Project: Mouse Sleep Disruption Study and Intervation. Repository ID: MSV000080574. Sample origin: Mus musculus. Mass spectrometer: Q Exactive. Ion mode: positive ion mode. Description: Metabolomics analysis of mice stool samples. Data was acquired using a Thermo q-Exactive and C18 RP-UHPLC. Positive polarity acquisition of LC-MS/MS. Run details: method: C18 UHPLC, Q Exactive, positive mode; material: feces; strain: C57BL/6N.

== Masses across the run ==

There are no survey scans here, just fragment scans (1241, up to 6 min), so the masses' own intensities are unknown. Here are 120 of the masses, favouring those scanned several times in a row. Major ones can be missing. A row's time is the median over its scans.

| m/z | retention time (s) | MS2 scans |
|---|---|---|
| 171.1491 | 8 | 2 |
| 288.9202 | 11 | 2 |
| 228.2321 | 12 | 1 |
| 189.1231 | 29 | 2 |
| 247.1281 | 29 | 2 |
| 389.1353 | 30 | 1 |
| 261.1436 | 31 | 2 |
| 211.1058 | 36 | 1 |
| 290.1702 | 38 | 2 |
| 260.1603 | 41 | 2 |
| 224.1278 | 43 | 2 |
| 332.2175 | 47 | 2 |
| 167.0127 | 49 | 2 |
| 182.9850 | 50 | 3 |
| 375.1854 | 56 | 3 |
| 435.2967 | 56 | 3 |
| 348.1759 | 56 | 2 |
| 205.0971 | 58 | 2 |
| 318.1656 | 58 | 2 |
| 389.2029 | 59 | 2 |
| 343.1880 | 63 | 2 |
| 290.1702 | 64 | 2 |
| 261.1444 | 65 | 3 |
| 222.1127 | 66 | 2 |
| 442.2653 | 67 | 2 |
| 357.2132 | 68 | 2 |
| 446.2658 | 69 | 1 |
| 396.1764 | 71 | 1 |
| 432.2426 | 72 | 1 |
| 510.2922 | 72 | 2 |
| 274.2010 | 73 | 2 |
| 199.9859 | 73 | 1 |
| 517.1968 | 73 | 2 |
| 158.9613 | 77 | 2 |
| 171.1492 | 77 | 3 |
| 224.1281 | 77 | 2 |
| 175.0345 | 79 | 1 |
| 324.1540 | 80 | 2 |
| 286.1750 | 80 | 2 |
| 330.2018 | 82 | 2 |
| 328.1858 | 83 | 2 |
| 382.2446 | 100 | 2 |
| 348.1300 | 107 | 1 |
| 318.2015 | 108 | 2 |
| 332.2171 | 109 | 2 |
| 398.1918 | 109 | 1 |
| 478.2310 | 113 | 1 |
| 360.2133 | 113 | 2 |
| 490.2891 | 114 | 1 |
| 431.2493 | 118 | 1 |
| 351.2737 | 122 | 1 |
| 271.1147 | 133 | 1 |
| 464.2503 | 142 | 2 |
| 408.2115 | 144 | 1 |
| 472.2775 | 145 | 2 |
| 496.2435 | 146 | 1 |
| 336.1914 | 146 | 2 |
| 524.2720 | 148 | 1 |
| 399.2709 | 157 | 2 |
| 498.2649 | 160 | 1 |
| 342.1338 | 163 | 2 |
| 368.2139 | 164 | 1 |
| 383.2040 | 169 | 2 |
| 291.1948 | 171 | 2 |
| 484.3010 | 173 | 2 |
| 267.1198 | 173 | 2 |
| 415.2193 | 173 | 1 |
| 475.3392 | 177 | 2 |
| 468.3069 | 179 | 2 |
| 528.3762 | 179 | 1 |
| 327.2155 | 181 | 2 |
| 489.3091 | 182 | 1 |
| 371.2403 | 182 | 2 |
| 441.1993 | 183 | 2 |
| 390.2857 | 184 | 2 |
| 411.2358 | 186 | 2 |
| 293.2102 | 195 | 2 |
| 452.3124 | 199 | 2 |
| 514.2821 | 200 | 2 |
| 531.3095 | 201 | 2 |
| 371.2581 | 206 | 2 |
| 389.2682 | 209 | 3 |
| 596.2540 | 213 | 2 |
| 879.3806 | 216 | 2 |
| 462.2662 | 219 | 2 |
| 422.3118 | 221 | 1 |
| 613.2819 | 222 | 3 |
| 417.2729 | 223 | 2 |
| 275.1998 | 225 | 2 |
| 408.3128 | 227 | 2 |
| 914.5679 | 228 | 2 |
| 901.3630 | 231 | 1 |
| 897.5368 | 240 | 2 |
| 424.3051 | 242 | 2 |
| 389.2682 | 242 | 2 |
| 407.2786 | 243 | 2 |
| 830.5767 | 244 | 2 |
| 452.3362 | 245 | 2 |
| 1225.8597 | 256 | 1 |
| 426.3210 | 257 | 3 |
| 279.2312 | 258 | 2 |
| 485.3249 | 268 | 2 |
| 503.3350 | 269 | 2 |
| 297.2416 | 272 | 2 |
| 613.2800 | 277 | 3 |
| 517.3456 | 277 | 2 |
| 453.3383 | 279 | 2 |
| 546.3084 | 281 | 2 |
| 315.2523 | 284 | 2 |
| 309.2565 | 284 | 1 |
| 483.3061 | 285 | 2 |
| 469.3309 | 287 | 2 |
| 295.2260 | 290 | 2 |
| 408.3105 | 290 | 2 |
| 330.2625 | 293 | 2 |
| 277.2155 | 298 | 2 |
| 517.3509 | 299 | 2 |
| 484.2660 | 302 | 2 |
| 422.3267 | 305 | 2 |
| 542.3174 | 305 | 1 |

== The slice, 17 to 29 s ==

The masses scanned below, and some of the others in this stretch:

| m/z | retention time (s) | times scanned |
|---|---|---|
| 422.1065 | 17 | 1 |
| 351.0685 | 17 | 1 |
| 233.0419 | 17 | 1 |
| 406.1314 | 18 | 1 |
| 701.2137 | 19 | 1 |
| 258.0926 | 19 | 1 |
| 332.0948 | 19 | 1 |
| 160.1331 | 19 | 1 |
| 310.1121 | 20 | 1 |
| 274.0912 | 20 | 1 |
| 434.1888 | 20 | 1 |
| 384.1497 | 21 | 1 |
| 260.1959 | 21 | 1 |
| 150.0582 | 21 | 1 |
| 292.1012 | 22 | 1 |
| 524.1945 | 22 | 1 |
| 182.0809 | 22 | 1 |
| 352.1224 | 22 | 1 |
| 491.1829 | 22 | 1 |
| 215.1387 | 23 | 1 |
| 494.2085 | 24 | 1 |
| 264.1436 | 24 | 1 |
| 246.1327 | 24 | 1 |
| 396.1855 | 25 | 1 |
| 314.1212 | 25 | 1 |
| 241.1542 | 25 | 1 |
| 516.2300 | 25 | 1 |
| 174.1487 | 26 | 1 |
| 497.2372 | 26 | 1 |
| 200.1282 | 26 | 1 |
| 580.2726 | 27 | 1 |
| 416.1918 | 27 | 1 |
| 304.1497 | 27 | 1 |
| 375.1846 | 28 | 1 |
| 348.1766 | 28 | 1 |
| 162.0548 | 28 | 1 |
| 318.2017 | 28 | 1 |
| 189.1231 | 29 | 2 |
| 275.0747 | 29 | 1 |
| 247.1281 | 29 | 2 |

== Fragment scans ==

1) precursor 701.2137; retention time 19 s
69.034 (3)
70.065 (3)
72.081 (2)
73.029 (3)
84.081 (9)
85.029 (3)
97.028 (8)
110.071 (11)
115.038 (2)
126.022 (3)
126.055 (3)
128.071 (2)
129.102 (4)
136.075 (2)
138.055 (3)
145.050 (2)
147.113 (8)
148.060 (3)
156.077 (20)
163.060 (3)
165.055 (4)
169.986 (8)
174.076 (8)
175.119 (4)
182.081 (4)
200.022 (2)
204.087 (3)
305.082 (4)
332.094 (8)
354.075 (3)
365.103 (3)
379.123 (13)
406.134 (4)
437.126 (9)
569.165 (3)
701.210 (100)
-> Small ions: 156.077 C6H10N3O2+, 147.113 C6H15N2O2+, 138.055 C7H8NO2+, 128.071 C6H10NO2+, 126.055 C6H8NO2+, 115.038 C5H7O3+, 97.028 C5H5O2+, 85.029 C4H5O2+, 84.081 C5H10N+, 73.029 C3H5O2+, 72.081 C4H10N+, 70.065 C4H8N+, 69.034 C4H5O+. No formula scored well. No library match.

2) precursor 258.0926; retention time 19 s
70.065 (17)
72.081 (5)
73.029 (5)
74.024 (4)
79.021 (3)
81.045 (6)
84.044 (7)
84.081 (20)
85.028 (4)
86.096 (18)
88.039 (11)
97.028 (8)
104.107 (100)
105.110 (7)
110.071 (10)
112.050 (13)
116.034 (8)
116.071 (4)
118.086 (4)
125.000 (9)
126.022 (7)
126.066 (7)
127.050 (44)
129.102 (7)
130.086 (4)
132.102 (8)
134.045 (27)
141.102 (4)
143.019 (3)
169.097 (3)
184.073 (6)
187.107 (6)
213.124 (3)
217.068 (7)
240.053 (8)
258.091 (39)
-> Small ions: 129.102 C6H13N2O+, 127.050 C5H7N2O2+, 116.034 C4H6NO3+, 110.071 C5H8N3+, 104.107 C5H14NO+, 97.028 C5H5O2+, 88.039 C3H6NO2+, 86.096 C5H12N+, 84.081 C5H10N+, 84.044 C4H6NO+, 81.045 C4H5N2+, 70.065 C4H8N+. No formula scored well. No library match.

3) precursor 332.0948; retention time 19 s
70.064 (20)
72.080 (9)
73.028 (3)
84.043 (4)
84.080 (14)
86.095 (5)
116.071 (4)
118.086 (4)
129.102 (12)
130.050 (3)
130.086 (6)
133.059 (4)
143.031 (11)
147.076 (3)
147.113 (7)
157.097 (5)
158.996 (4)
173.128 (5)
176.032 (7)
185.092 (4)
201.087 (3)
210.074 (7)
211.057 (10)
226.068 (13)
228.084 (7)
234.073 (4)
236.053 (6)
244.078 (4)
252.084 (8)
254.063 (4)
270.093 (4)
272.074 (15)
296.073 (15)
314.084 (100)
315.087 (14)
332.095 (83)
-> Composition C11H19NNaO9+; not identified further. Confidence 1.00.
Peak assignments:
- 70.064 C4H8N+
- 72.080 C4H10N+
- 84.080 C5H10N+
- 86.095 C5H12N+
- 118.086 C5H12NO2+
- 130.086 C6H12NO2+
- 143.031 C4H8NaO4+
- 210.074 C8H13NNaO4+
- 211.057 C8H12NaO5+
- 226.068 C8H13NNaO5+
- 228.084 C8H15NNaO5+
- 244.078 C8H15NNaO6+
- 252.084 C10H15NNaO5+
- 254.063 C9H13NNaO6+
- 272.074 C9H15NNaO7+
- 314.084 C11H17NNaO8+
- 332.095 C11H19NNaO9+ (precursor)

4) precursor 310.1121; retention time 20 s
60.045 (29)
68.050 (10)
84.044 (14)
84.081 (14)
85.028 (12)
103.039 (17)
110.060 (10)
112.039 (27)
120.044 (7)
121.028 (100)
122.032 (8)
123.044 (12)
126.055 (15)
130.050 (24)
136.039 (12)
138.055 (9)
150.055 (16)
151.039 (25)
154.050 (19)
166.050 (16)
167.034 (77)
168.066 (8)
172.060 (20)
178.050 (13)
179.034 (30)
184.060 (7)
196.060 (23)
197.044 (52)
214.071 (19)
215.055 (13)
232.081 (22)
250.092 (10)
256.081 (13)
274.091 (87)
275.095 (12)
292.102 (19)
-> Neutral formula C11H19NO9 ([M+H]+); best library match N-acetylneuraminate, SMILES CC(O)=NC1C(O)CC(O)(C(=O)O)OC1C(O)C(O)CO. Could also be Aceneuramic acid (CC(=O)NC(C(O)CC(=O)C(=O)O)C(O)C(O)C(O)CO).
Peak assignments:
- 60.045 C2H6NO+
- 68.050 C4H6N+
- 84.044 C4H6NO+
- 85.028 C4H5O2+
- 103.039 C4H7O3+
- 110.060 C6H8NO+
- 112.039 C5H6NO2+
- 120.044 C7H6NO+
- 121.028 C7H5O2+
- 123.044 C7H7O2+
- 126.055 C6H8NO2+
- 130.050 C5H8NO3+
- 136.039 C7H6NO2+
- 138.055 C7H8NO2+
- 150.055 C8H8NO2+
- 151.039 C8H7O3+
- 154.050 C7H8NO3+
- 166.050 C8H8NO3+
- 167.034 C8H7O4+
- 168.066 C8H10NO3+
- 172.060 C7H10NO4+
- 178.050 C9H8NO3+
- 179.034 C9H7O4+
- 184.060 C8H10NO4+
- 196.060 C9H10NO4+
- 197.044 C9H9O5+
- 214.071 C9H12NO5+
- 215.055 C9H11O6+
- 232.081 C9H14NO6+
- 250.092 C9H16NO7+
- 256.081 C11H14NO6+
- 274.091 C11H16NO7+
- 292.102 C11H18NO8+

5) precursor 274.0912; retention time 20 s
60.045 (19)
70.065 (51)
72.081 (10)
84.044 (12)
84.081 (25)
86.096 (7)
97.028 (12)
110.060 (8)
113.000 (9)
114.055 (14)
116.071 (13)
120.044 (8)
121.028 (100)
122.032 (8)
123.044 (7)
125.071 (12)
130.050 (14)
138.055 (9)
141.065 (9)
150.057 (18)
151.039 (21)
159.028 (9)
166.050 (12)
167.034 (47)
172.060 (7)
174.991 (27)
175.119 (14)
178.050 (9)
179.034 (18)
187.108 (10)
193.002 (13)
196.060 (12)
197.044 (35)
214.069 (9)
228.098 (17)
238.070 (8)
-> Elutes with scan 4, and together they fit one molecule, C11H19NO9, as [M+H]+ there and [M+H-2H2O]+ here. So this ion is probably C11H16NO7+.
Peak assignments:
- 60.045 C2H6NO+
- 70.065 C4H8N+
- 72.081 C4H10N+
- 84.044 C4H6NO+
- 84.081 C5H10N+
- 86.096 C5H12N+
- 97.028 C5H5O2+
- 110.060 C6H8NO+
- 114.055 C5H8NO2+
- 116.071 C5H10NO2+
- 120.044 C7H6NO+
- 121.028 C7H5O2+
- 123.044 C7H7O2+
- 130.050 C5H8NO3+
- 138.055 C7H8NO2+
- 151.039 C8H7O3+
- 159.028 C6H7O5+
- 166.050 C8H8NO3+
- 167.034 C8H7O4+
- 172.060 C7H10NO4+
- 178.050 C9H8NO3+
- 179.034 C9H7O4+
- 196.060 C9H10NO4+
- 197.044 C9H9O5+
- 238.070 C11H12NO5+

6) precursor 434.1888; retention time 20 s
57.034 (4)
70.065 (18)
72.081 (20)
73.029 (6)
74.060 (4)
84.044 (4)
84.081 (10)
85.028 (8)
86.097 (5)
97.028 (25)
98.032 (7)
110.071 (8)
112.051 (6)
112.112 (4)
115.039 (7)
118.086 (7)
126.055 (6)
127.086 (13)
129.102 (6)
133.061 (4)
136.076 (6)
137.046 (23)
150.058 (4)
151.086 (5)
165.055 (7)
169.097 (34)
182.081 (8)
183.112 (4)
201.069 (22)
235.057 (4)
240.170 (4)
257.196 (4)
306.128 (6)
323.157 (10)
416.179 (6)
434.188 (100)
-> Likely formula C17H31N5O4S2 ([M+H]+, ion C17H32N5O4S2+). A better scan would help confirm this. Confidence 0.76.
Peak assignments:
- 57.034 C3H5O+
- 70.065 C4H8N+
- 72.081 C4H10N+
- 73.029 C3H5O2+
- 74.060 C3H8NO+
- 84.044 C4H6NO+
- 84.081 C5H10N+
- 85.028 C4H5O2+
- 86.097 C5H12N+
- 97.028 C5H5O2+
- 110.071 C5H8N3+
- 112.051 C4H6N3O+
- 112.112 C7H14N+
- 115.039 C5H7O3+
- 118.086 C5H12NO2+
- 126.055 C6H8NO2+
- 127.086 C6H11N2O+
- 129.102 C6H13N2O+
- 133.061 C4H9N2O3+
- 136.076 C8H10NO+
- 150.058 C5H12NO2S+
- 151.086 C8H11N2O+
- 165.055 C9H9O3+
- 169.097 C8H13N2O2+
- 182.081 C9H12NO3+
- 183.112 C9H15N2O2+
- 240.170 C12H22N3O2+
- 257.196 C12H25N4O2+
- 306.128 C15H20N3O2S+
- 323.157 C12H27N4O2S2+
- 416.179 C17H30N5O3S2+
- 434.188 C17H32N5O4S2+ (precursor)

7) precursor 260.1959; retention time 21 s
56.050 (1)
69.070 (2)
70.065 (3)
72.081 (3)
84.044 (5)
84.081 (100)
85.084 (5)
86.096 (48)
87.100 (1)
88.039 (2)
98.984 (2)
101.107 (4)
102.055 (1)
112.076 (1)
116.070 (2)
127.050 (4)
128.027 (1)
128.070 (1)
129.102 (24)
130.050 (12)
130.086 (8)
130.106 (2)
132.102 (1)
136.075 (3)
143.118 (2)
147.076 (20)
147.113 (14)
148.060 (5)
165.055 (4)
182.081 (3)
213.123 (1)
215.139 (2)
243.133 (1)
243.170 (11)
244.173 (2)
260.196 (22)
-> Likely formula C12H25N3O3 ([M+H]+, ion C12H26N3O3+). Confidence 0.98.
Structure candidates for C12H25N3O3 [M+H]+, most likely first:
- Lysyl-Isoleucine, CCC(C)C(NC(=O)C(N)CCCCN)C(=O)O (0.09)
- isoleucyl-lysine, CCC(C)C(N)C(=O)NC(CCCCN)C(=O)O (0.05)
- H-Lys-Leu-OH, CC(C)CC(NC(=O)C(N)CCCCN)C(=O)O (0.05)
- 6-amino-2-(2-aminohexanoylamino)hexanoic acid, CCCCC(N)C(=O)NC(CCCCN)C(=O)O (0.03)
- other (0.78)
Peak assignments:
- 84.044 C4H6NO+
- 84.081 C5H10N+
- 86.096 C5H12N+
- 127.050 C5H7N2O2+
- 129.102 C6H13N2O+
- 130.050 C5H8NO3+
- 130.086 C6H12NO2+
- 147.076 C5H11N2O3+
- 147.113 C6H15N2O2+
- 243.170 C12H23N2O3+
- 260.196 C12H26N3O3+ (precursor)

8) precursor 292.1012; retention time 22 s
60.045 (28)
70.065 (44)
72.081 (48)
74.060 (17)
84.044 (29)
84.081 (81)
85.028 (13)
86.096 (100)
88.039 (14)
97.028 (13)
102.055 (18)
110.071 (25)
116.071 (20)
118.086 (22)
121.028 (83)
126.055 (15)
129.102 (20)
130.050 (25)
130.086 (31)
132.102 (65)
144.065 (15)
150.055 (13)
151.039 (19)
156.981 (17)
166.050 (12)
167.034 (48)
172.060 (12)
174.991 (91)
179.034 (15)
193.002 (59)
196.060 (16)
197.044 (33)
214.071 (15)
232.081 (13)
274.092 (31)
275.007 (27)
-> Elutes with scan 4, and the two masses fit one molecule, C11H19NO9, as [M+H]+ there and [M+H-H2O]+ here. The ion is then C11H18NO8+.
Structure candidates, most likely first:
- 5-N-Acetyl-2-deoxy-2,3-didehydro-neuraminic acid, CC(=O)NC1C(O)C=C(C(=O)O)OC1C(O)C(O)CO as [M+H]+ (0.18)
- N-acetylneuraminate, CC(=O)NC1C(O)CC(O)(C(=O)O)OC1C(O)C(O)CO as [M+H-H2O]+ (0.11)
- CC(=O)NC1C2CC(O)(OC1C(O)C(O)CO)C(=O)O2 as [M+H]+ (0.06)
- CC(=O)NC1C(O)CC2(O)OC1C(C(O)CO)OC2=O as [M+H]+ (0.04)
- N-acetyl-2,7-anhydro-alpha-neuraminic acid, CC(=O)NC1C(O)CC2(C(=O)O)OC(C(O)CO)C1O2 as [M+H]+ (0.04)
- other (0.57)
Peak assignments:
- 60.045 C2H6NO+
- 70.065 C4H8N+
- 72.081 C4H10N+
- 74.060 C3H8NO+
- 84.044 C4H6NO+
- 84.081 C5H10N+
- 85.028 C4H5O2+
- 86.096 C5H12N+
- 88.039 C3H6NO2+
- 97.028 C5H5O2+
- 102.055 C4H8NO2+
- 116.071 C5H10NO2+
- 118.086 C5H12NO2+
- 121.028 C7H5O2+
- 126.055 C6H8NO2+
- 130.050 C5H8NO3+
- 130.086 C6H12NO2+
- 132.102 C6H14NO2+
- 144.065 C6H10NO3+
- 150.055 C8H8NO2+
- 151.039 C8H7O3+
- 166.050 C8H8NO3+
- 167.034 C8H7O4+
- 172.060 C7H10NO4+
- 179.034 C9H7O4+
- 196.060 C9H10NO4+
- 197.044 C9H9O5+
- 214.071 C9H12NO5+
- 232.081 C9H14NO6+
- 274.092 C11H16NO7+

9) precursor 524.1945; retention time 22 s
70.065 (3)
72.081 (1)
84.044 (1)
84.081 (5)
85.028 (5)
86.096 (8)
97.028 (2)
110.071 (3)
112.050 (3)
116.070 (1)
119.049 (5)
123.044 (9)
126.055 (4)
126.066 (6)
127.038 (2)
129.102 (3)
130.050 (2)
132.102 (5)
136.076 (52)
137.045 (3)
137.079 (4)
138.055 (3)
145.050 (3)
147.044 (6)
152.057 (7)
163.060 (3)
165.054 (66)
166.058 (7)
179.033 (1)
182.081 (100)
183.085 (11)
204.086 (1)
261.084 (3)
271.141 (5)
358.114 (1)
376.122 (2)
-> Small ions: 126.066 C5H8N3O+, 123.044 C7H7O2+, 86.096 C5H12N+, 85.028 C4H5O2+. No formula scored well. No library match.

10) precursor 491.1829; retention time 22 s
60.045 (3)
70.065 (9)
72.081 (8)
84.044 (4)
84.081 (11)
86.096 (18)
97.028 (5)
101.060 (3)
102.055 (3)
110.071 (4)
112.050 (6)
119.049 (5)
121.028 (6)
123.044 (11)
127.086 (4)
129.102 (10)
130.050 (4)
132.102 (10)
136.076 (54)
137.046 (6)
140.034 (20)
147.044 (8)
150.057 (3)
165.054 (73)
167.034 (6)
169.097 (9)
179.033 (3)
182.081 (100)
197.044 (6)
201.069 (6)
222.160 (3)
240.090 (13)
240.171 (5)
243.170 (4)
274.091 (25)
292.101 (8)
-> Small ions: 169.097 C8H13N2O2+, 140.034 C6H6NO3+, 129.102 C6H13N2O+, 86.096 C5H12N+, 84.081 C5H10N+, 72.081 C4H10N+, 70.065 C4H8N+. Tentative formulas, best first: C18H32N2NaO12+, score 0.15. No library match.

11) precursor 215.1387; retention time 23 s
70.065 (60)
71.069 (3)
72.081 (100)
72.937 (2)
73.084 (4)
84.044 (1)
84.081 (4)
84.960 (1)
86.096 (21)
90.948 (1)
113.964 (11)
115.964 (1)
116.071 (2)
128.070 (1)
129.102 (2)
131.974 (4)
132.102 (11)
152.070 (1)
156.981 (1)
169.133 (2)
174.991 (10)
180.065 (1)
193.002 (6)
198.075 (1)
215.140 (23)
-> Composition C10H19N2O3+; not identified further. Confidence 0.98. Likely class: Carboxylic acids and derivatives. A better scan would help confirm this.
Peak assignments:
- 70.065 C4H8N+
- 72.081 C4H10N+
- 86.096 C5H12N+
- 132.102 C6H14NO2+
- 215.140 C10H19N2O3+ (precursor)

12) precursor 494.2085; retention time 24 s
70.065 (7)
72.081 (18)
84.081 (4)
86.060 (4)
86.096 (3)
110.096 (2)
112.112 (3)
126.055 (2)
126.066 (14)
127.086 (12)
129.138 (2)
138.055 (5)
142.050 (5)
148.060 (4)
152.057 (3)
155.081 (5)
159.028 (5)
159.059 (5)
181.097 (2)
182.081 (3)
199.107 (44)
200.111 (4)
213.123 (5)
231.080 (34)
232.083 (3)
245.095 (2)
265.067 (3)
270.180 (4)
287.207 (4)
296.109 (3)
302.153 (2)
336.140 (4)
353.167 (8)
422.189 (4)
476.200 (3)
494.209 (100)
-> Small ions: 142.050 C6H8NO3+, 126.066 C5H8N3O+, 126.055 C6H8NO2+, 112.112 C7H14N+, 110.096 C7H12N+, 86.096 C5H12N+, 86.060 C4H8NO+, 84.081 C5H10N+, 72.081 C4H10N+, 70.065 C4H8N+. No formula scored well. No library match.

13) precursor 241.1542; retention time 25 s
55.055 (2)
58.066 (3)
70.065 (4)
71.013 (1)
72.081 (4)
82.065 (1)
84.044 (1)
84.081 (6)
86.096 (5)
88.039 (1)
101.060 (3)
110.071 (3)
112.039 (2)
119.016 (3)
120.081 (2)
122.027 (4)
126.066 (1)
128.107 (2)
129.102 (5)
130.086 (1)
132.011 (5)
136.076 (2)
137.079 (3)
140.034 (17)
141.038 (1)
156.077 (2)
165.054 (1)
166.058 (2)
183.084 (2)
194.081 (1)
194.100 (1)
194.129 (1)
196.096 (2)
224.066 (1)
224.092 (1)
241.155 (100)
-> Best ion formula, uncertain: C12H21N2O3+. A better scan would help confirm this. Confidence 0.77.
Peak assignments:
- 55.055 C4H7+
- 58.066 C3H8N+
- 70.065 C4H8N+
- 71.013 C3H3O2+
- 72.081 C4H10N+
- 82.065 C5H8N+
- 84.044 C4H6NO+
- 84.081 C5H10N+
- 86.096 C5H12N+
- 88.039 C3H6NO2+
- 101.060 C5H9O2+
- 112.039 C5H6NO2+
- 120.081 C8H10N+
- 128.107 C7H14NO+
- 129.102 C6H13N2O+
- 130.086 C6H12NO2+
- 136.076 C8H10NO+
- 140.034 C6H6NO3+
- 196.096 C10H14NO3+
- 241.155 C12H21N2O3+ (precursor)

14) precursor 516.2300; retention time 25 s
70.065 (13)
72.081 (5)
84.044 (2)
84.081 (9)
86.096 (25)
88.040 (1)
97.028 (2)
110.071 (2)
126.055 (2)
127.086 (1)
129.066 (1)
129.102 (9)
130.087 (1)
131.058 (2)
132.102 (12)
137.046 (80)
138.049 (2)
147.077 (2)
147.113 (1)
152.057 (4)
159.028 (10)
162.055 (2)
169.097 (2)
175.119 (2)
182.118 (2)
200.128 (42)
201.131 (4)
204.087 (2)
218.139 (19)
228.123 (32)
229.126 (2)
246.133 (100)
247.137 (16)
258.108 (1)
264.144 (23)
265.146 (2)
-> Small ions: 137.046 C5H5N4O+, 132.102 C6H14NO2+, 86.096 C5H12N+, 84.081 C5H10N+, 72.081 C4H10N+, 70.065 C4H8N+. Tentative formulas, best first: C21H34N5O10+, score 0.10. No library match.

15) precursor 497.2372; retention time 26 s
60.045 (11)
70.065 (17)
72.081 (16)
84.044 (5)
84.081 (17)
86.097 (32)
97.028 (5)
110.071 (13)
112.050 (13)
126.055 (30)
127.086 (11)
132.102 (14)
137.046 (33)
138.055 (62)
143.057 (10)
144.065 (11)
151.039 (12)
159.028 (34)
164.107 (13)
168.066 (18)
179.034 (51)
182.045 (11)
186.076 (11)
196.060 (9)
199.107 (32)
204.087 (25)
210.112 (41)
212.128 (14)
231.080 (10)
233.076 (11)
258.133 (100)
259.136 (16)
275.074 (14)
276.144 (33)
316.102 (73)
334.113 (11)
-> Small ions: 168.066 C8H10NO3+, 164.107 C10H14NO+, 144.065 C6H10NO3+, 138.055 C7H8NO2+, 112.050 C4H6N3O+, 86.097 C5H12N+, 84.081 C5H10N+, 84.044 C4H6NO+, 72.081 C4H10N+, 70.065 C4H8N+, 60.045 C2H6NO+. No formula scored well. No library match.

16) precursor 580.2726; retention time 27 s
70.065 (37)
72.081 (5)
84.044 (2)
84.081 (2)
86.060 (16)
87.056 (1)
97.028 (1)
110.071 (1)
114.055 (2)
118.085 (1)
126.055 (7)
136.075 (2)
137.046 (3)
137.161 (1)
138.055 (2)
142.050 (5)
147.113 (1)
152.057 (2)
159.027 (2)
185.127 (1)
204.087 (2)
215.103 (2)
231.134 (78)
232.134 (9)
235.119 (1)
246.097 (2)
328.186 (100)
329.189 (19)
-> Small ions: 86.060 C4H8NO+, 72.081 C4H10N+, 70.065 C4H8N+. No formula scored well. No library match.

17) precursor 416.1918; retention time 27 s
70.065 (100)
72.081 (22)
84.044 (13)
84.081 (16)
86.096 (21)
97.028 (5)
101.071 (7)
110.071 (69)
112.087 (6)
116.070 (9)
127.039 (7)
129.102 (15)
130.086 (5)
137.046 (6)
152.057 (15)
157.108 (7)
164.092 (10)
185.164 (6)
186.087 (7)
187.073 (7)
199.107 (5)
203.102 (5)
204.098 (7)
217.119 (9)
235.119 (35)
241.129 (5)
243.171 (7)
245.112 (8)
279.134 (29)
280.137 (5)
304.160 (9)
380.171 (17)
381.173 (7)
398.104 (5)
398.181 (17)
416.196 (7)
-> Tentatively NC(Cc1cnc[nH]1)C(=O)N1CCCC1C(=O)NC(Cc1ccc(O)cc1)C(=O)O or a related isomer (C20H25N5O5, [M+H]+). Confidence 0.66.
Peak assignments:
- 70.065 C4H8N+
- 72.081 C4H10N+
- 84.044 C4H6NO+
- 84.081 C5H10N+
- 86.096 C5H12N+
- 97.028 C5H5O2+
- 101.071 C4H9N2O+
- 110.071 C5H8N3+
- 112.087 C5H10N3+
- 116.070 C5H10NO2+
- 127.039 C6H7O3+
- 129.102 C6H13N2O+
- 130.086 C6H12NO2+
- 137.046 C5H5N4O+
- 152.057 C5H6N5O+
- 157.108 C6H13N4O+
- 185.164 C10H21N2O+
- 186.087 C7H12N3O3+
- 199.107 C9H15N2O3+
- 203.102 C8H15N2O4+
- 204.098 C7H14N3O4+
- 217.119 C9H17N2O4+
- 235.119 C11H15N4O2+
- 241.129 C10H17N4O3+
- 245.112 C10H17N2O5+
- 279.134 C14H19N2O4+
- 380.171 C20H22N5O3+
- 398.181 C20H24N5O4+
- 416.196 C20H26N5O5+ (precursor)

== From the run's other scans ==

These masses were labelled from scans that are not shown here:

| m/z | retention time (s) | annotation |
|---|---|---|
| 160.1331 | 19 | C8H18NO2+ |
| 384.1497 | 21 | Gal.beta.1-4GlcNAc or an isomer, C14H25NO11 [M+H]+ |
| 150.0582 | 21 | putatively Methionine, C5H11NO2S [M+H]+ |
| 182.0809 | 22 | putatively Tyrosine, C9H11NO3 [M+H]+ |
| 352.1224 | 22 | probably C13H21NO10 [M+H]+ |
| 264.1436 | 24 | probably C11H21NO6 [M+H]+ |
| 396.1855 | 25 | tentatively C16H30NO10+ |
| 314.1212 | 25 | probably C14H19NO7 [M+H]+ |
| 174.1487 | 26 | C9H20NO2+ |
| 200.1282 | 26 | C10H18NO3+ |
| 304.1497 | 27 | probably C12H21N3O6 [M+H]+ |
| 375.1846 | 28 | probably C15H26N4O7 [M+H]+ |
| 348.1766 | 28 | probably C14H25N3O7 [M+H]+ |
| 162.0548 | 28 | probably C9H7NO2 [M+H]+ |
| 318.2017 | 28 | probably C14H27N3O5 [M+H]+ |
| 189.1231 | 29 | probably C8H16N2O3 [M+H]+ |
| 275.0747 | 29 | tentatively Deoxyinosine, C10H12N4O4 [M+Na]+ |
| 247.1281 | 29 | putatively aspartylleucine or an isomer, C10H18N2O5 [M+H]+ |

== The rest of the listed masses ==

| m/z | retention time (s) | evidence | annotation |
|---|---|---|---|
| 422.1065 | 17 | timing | probably [M+K]+ of the molecule that gives 384.1497 (Gal.beta.1-4GlcNAc or an isomer) |
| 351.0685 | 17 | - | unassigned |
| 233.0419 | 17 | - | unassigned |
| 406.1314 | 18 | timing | probably [M+Na]+ of the molecule that gives 384.1497 (Gal.beta.1-4GlcNAc or an isomer) |
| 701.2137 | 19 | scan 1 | unassigned |
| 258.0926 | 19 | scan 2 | unassigned |
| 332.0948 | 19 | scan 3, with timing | probably [M+Na]+ of the molecule that gives 310.1121 (putatively N-acetylneuraminate or an isomer) |
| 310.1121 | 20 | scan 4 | putatively N-acetylneuraminate or an isomer, C11H19NO9 [M+H]+ |
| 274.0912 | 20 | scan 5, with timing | probably [M+H-2H2O]+ of the molecule that gives 310.1121 (putatively N-acetylneuraminate or an isomer) |
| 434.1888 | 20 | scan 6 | probably C17H31N5O4S2 [M+H]+ |
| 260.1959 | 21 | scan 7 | probably C12H25N3O3 [M+H]+ |
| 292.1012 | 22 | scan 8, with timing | probably [M+H-H2O]+ of the molecule that gives 310.1121 (putatively N-acetylneuraminate or an isomer) |
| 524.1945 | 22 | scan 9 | unassigned |
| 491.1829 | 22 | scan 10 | unassigned |
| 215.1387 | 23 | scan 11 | probably C10H19N2O3+ |
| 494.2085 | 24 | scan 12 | unassigned |
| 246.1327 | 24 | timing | probably [M+H-H2O]+ of the molecule that gives 264.1436 (C11H21NO6) |
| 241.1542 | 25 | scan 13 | tentatively C12H21N2O3+ |
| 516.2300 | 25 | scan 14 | unassigned |
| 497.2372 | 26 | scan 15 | unassigned |
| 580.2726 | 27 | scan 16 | unassigned |
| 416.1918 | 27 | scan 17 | tentatively NC(Cc1cnc[nH]1)C(=O)N1CCCC1C(=O)NC(Cc1ccc(O)cc1)C(=O)O or an isomer, C20H25N5O5 [M+H]+ |

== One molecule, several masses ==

- At 20 s, 4 masses probably come from one molecule, putatively N-acetylneuraminate or an isomer (C11H19NO9): 310.1121 [M+H]+, 332.0948 [M+Na]+, 292.1012 [M+H-H2O]+ and 274.0912 [M+H-2H2O]+.
- At 21 s, 3 masses probably come from one molecule, Gal.beta.1-4GlcNAc or an isomer (C14H25NO11): 384.1497 [M+H]+, 406.1314 [M+Na]+ and 422.1065 [M+K]+.
- At 24 s, 2 masses probably come from one molecule, C11H21NO6: 264.1436 [M+H]+ and 246.1327 [M+H-H2O]+.